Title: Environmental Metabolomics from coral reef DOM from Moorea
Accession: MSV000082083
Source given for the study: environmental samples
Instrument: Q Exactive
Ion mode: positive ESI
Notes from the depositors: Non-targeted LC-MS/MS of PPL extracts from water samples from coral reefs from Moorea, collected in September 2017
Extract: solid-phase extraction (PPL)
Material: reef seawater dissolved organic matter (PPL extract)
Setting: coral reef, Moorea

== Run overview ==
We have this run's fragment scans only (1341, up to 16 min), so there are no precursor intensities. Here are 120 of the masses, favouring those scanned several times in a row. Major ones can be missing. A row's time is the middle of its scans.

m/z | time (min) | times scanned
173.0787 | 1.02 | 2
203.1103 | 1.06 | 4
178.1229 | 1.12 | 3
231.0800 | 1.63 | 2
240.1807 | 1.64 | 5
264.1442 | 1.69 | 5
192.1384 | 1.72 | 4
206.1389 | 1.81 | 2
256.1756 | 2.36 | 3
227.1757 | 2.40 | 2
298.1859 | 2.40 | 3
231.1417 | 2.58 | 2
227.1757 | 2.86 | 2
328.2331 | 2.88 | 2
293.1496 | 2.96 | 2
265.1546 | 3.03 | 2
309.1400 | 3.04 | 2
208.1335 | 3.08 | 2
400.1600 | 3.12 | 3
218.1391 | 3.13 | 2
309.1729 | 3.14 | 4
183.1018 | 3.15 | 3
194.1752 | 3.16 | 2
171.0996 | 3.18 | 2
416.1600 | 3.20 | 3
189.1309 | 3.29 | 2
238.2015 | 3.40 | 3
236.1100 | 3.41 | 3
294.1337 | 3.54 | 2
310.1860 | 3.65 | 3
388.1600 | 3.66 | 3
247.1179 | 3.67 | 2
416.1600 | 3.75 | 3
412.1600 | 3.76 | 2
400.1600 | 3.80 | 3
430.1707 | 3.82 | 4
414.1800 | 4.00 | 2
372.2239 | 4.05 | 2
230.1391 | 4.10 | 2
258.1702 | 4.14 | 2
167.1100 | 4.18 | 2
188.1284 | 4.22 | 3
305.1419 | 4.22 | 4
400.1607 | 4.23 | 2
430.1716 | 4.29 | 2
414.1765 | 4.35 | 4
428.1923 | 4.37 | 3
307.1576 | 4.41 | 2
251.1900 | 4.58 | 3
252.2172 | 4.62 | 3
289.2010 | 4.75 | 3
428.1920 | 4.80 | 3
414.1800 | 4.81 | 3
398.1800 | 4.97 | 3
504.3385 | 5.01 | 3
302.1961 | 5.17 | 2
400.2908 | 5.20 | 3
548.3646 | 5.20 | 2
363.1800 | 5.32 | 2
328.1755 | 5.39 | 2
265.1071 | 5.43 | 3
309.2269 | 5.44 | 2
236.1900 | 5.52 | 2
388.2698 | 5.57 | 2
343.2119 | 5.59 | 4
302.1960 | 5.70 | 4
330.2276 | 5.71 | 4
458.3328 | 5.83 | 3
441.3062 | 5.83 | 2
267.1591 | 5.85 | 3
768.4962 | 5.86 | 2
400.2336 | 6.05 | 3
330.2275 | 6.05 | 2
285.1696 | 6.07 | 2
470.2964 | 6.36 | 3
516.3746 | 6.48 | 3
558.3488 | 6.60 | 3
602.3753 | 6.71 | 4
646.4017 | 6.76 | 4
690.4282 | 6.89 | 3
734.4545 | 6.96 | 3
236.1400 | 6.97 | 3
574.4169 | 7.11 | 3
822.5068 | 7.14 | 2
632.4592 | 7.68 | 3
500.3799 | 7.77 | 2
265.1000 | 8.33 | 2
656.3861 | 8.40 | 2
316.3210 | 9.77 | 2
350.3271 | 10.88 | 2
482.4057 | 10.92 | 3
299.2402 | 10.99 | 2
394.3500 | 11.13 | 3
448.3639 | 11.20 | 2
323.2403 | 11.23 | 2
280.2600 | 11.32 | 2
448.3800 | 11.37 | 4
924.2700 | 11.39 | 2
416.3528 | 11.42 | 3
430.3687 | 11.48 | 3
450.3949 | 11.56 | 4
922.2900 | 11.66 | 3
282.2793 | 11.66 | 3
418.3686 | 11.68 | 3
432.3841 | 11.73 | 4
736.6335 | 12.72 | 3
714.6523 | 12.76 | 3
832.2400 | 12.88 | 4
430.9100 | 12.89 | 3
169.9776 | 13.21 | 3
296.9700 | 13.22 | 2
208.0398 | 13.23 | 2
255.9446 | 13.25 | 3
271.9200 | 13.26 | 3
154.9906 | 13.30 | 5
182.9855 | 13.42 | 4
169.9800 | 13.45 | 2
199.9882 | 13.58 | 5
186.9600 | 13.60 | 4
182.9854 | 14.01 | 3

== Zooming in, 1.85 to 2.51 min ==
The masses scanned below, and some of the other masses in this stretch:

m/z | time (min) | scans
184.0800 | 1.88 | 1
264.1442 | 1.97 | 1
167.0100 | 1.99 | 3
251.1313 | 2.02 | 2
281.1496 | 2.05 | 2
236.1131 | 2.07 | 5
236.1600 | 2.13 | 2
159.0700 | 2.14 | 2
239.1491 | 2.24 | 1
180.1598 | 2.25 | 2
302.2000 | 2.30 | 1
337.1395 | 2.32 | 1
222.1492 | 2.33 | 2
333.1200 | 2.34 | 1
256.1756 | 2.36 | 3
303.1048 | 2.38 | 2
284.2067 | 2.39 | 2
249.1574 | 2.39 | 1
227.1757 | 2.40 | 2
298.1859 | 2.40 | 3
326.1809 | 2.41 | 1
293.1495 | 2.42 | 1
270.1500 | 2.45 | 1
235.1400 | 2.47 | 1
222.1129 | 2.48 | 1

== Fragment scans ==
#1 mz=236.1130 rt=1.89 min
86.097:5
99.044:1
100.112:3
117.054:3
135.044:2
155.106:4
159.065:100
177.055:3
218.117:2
Tentatively triacetin, CC(=O)OCC(COC(C)=O)OC(C)=O (C9H14O6, [M+NH4]+).
Annotated peaks:
- 159.065 = C7H11O4+ (loss of C2H7NO2)
Possible structures for C9H14O6 [M+NH4]+ (probability):
- 0.58 triacetin, CC(=O)OCC(COC(C)=O)OC(C)=O
- 0.42 not listed

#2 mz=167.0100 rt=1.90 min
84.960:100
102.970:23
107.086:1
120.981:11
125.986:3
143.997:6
Probably not a sample metabolite as such: calcium adduct ion, CaC3H8N2O2Na+.

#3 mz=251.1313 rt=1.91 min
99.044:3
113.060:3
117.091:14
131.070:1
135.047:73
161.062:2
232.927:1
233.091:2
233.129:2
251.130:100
Tentative formulas, best first: C11H23O4S+, score 0.88. Top candidate: [M+H]+ of C11H22O4S. Assuming C11H23O4S+: assigned product ions: 135.047 C5H11O2S+, 117.091 C6H13O2+, 113.060 C6H9O2+.

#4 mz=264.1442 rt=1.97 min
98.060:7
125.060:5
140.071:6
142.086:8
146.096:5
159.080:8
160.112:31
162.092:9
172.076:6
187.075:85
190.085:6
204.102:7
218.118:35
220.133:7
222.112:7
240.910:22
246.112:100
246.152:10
Composition C11H22NO6+; not identified further. This scan alone may not settle the call.

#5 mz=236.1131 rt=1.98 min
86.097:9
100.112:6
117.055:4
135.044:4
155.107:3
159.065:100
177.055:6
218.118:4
Tentatively triacetin, CC(=O)OCC(COC(C)=O)OC(C)=O (C9H14O6, [M+NH4]+).
Annotated peaks:
- 159.065 = C7H11O4+ (loss of C2H7NO2)
- 135.044 = C8H7O2+
- 117.055 = C5H9O3+
Possible structures for C9H14O6 [M+NH4]+ (probability):
- 0.57 triacetin, CC(=O)OCC(COC(C)=O)OC(C)=O
- 0.43 not listed

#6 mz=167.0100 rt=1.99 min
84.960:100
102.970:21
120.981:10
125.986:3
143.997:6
Probably not a sample metabolite as such: calcium adduct ion, CaC3H8N2O2Na+.

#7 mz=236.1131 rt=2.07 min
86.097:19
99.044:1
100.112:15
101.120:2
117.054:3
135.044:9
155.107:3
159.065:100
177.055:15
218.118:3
Tentatively triacetin, CC(=O)OCC(COC(C)=O)OC(C)=O (C9H14O6, [M+NH4]+).
Annotated peaks:
- 159.065 = C7H11O4+ (loss of C2H7NO2)
- 135.044 = C8H7O2+
Possible structures for C9H14O6 [M+NH4]+ (probability):
- 0.56 triacetin, CC(=O)OCC(COC(C)=O)OC(C)=O
- 0.44 not listed

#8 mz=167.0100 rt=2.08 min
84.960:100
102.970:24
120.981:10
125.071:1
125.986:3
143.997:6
Probably not a sample metabolite as such: calcium adduct ion, CaC3H8N2O2Na+.

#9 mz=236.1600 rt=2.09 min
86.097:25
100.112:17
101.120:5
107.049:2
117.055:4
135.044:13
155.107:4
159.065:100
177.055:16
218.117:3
Low-mass fragments fit 100.112 C6H14N+, 86.097 C5H12N+.

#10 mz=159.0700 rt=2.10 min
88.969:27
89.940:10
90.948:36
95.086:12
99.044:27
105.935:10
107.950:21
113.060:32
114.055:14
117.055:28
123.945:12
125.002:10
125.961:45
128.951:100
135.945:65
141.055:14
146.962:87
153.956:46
Likely inorganic or metal-containing ion. This scan alone may not settle the call.

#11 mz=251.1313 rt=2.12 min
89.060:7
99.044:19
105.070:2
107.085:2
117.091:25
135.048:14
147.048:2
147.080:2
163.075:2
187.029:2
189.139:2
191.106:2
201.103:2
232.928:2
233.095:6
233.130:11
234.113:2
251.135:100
Tentative formulas, best first: C11H23O4S+, score 0.18. Low-mass fragments fit 117.091 C6H13O2+, 107.085 C8H11+, 105.070 C8H9+, 89.060 C4H9O2+.

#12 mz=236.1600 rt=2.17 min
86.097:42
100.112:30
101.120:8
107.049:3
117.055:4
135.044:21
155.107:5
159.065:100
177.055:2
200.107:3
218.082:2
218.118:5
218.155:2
Low-mass fragments fit 100.112 C6H14N+, 86.097 C5H12N+.

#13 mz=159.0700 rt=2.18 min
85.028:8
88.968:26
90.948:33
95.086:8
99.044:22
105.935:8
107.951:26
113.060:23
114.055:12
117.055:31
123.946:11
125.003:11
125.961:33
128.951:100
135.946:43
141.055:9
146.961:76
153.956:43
Likely inorganic or metal-containing ion. This scan alone may not settle the call.

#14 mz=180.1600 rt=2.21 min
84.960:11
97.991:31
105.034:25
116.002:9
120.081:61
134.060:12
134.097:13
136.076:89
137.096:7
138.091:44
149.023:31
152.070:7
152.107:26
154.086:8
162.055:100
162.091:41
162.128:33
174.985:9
Unknown.

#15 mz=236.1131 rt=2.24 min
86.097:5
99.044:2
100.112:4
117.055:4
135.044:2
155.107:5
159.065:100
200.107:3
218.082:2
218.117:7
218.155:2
Likely triacetin, CC(=O)OCC(COC(C)=O)OC(C)=O (C9H14O6, [M+NH4]+).
Annotated peaks:
- 159.065 = C7H11O4+ (loss of C2H7NO2)
Possible structures for C9H14O6 [M+NH4]+ (probability):
- 0.81 triacetin, CC(=O)OCC(COC(C)=O)OC(C)=O
- 0.04 1,1-diacetyloxypropan-2-yl acetate, CC(=O)OC(C)C(OC(C)=O)OC(C)=O
- 0.15 not listed

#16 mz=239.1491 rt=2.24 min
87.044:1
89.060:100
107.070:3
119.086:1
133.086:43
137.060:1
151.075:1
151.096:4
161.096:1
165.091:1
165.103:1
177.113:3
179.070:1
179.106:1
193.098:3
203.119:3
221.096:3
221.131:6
Likely pentaethylene glycol, OCCOCCOCCOCCOCCO (C10H22O6, [M+H]+). Class: Organooxygen compounds.
Annotated peaks:
- 133.086 = C6H13O3+
- 89.060 = C4H9O2+
Possible structures for C10H22O6 [M+H]+ (probability):
- 0.83 pentaethylene glycol, OCCOCCOCCOCCOCCO
- 0.17 not listed

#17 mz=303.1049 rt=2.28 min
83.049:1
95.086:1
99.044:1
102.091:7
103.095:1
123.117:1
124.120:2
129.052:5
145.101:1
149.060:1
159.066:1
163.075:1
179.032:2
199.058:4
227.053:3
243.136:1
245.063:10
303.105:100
Low-mass fragments fit 159.066 C7H11O4+, 123.117 C9H15+, 102.091 C5H12NO+, 99.044 C5H7O2+, 95.086 C7H11+, 83.049 C5H7O+.

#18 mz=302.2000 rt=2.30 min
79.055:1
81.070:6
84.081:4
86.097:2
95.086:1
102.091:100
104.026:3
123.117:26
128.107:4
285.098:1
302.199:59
Low-mass fragments fit 123.117 C9H15+, 102.091 C5H12NO+, 81.070 C6H9+.

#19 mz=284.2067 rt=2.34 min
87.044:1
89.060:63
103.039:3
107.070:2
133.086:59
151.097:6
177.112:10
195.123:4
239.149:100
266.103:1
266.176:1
Tentatively 3,6,9,12,15-Pentaoxaheptadecan-1-ol, CCOCCOCCOCCOCCOCCO (C12H26O6, [M+NH4]+). Class: Organooxygen compounds.
Annotated peaks:
- 239.149 = C10H23O6+ (loss of C2H7N)
- 195.123 = C8H19O5+ (loss of C4H11NO)
- 151.097 = C6H15O4+
- 133.086 = C6H13O3+
- 89.060 = C4H9O2+
Possible structures for C12H26O6 [M+NH4]+ (probability):
- 0.55 3,6,9,12,15-Pentaoxaheptadecan-1-ol, CCOCCOCCOCCOCCOCCO
- 0.45 not listed

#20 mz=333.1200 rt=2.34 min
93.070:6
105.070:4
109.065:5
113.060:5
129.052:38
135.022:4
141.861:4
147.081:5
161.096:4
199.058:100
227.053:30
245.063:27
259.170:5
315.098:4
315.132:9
Low-mass fragments fit 109.065 C7H9O+, 93.070 C7H9+.

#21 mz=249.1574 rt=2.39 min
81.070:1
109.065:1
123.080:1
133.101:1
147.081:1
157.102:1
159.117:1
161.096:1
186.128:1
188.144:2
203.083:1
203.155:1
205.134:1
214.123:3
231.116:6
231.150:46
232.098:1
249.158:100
Composition C12H22N2NaO2+; not identified further. This ion alone may not settle the call.

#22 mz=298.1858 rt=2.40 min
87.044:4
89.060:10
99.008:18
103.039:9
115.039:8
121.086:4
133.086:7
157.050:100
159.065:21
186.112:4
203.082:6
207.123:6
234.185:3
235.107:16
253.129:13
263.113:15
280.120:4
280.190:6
Best ion formula, uncertain: C12H28NO7+. This scan alone may not settle the call.
Annotated peaks:
- 253.129 = C10H21O7+ (loss of C2H7N)
- 207.123 = C9H19O5+ (loss of C3H9NO2)
- 186.112 = C9H16NO3+
- 159.065 = C7H11O4+
- 157.050 = C7H9O4+
- 133.086 = C6H13O3+
- 121.086 = C5H13O3+
- 115.039 = C5H7O3+
- 103.039 = C4H7O3+
- 99.008 = C4H3O3+
- 89.060 = C4H9O2+
- 87.044 = C4H7O2+
Possible structures for C12H24O7 [M+NH4]+ (probability):
- 0.21 CCOC(=O)COCCOCCOCCOCCO
- 0.79 not listed

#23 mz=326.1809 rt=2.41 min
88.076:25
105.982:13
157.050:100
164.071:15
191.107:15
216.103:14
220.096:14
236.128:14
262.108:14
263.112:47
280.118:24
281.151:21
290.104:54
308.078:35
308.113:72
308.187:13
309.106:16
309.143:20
Best ion formula, uncertain: C13H28NO8+. This ion alone may not settle the call.

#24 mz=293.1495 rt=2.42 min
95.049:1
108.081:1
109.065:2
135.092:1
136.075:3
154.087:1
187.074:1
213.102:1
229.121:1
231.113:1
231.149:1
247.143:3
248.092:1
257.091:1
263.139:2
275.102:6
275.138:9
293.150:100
Best ion formula, uncertain: C15H21N2O4+.

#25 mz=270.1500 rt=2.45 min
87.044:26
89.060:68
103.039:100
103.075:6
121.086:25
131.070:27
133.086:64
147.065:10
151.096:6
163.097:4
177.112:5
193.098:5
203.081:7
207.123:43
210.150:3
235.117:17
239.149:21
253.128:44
Low-mass fragments fit 133.086 C6H13O3+, 121.086 C5H13O3+, 103.075 C5H11O2+, 89.060 C4H9O2+, 87.044 C4H7O2+.

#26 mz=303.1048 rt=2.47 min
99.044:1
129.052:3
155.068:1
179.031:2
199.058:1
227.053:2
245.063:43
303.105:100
Tentative formulas, best first: C11H20NaO8+, score 0.18.

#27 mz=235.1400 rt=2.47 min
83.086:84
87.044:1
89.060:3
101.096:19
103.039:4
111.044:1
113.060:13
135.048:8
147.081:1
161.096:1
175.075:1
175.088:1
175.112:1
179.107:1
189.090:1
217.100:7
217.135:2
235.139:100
Tentative formulas, best first: C8H19N4O4+, score 0.18. Low-mass fragments fit 113.060 C6H9O2+, 101.096 C6H13O+, 83.086 C6H11+.

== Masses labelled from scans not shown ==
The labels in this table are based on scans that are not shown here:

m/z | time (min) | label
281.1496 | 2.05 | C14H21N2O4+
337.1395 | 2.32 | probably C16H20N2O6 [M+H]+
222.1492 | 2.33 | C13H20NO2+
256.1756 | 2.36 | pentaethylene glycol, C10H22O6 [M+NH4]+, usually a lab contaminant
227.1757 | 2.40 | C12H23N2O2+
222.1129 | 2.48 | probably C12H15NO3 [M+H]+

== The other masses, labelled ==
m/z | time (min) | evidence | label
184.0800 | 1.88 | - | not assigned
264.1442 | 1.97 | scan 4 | probably C11H22NO6+
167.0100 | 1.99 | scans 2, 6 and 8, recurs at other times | probably a calcium adduct ion (perhaps background, or a peak's tail)
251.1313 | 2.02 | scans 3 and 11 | not assigned
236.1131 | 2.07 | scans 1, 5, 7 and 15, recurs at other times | likely triacetin, C9H14O6 [M+NH4]+ (perhaps background, or a peak's tail)
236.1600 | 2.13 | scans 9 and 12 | not assigned
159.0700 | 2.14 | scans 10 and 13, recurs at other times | probably an inorganic or metal-containing ion (perhaps background, or a peak's tail)
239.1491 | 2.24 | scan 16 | likely pentaethylene glycol, C10H22O6 [M+H]+, usually a lab contaminant
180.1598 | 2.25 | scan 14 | not assigned
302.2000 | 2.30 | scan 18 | not assigned
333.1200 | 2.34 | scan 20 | not assigned
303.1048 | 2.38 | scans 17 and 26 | not assigned
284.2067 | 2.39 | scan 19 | tentatively 3,6,9,12,15-Pentaoxaheptadecan-1-ol, C12H26O6 [M+NH4]+, usually a lab contaminant
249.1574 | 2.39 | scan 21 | probably C12H22N2NaO2+
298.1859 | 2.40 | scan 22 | tentatively C12H28NO7+
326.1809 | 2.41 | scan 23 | tentatively C13H28NO8+
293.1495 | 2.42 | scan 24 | tentatively C15H21N2O4+
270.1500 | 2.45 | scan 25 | not assigned
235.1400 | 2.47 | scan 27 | not assigned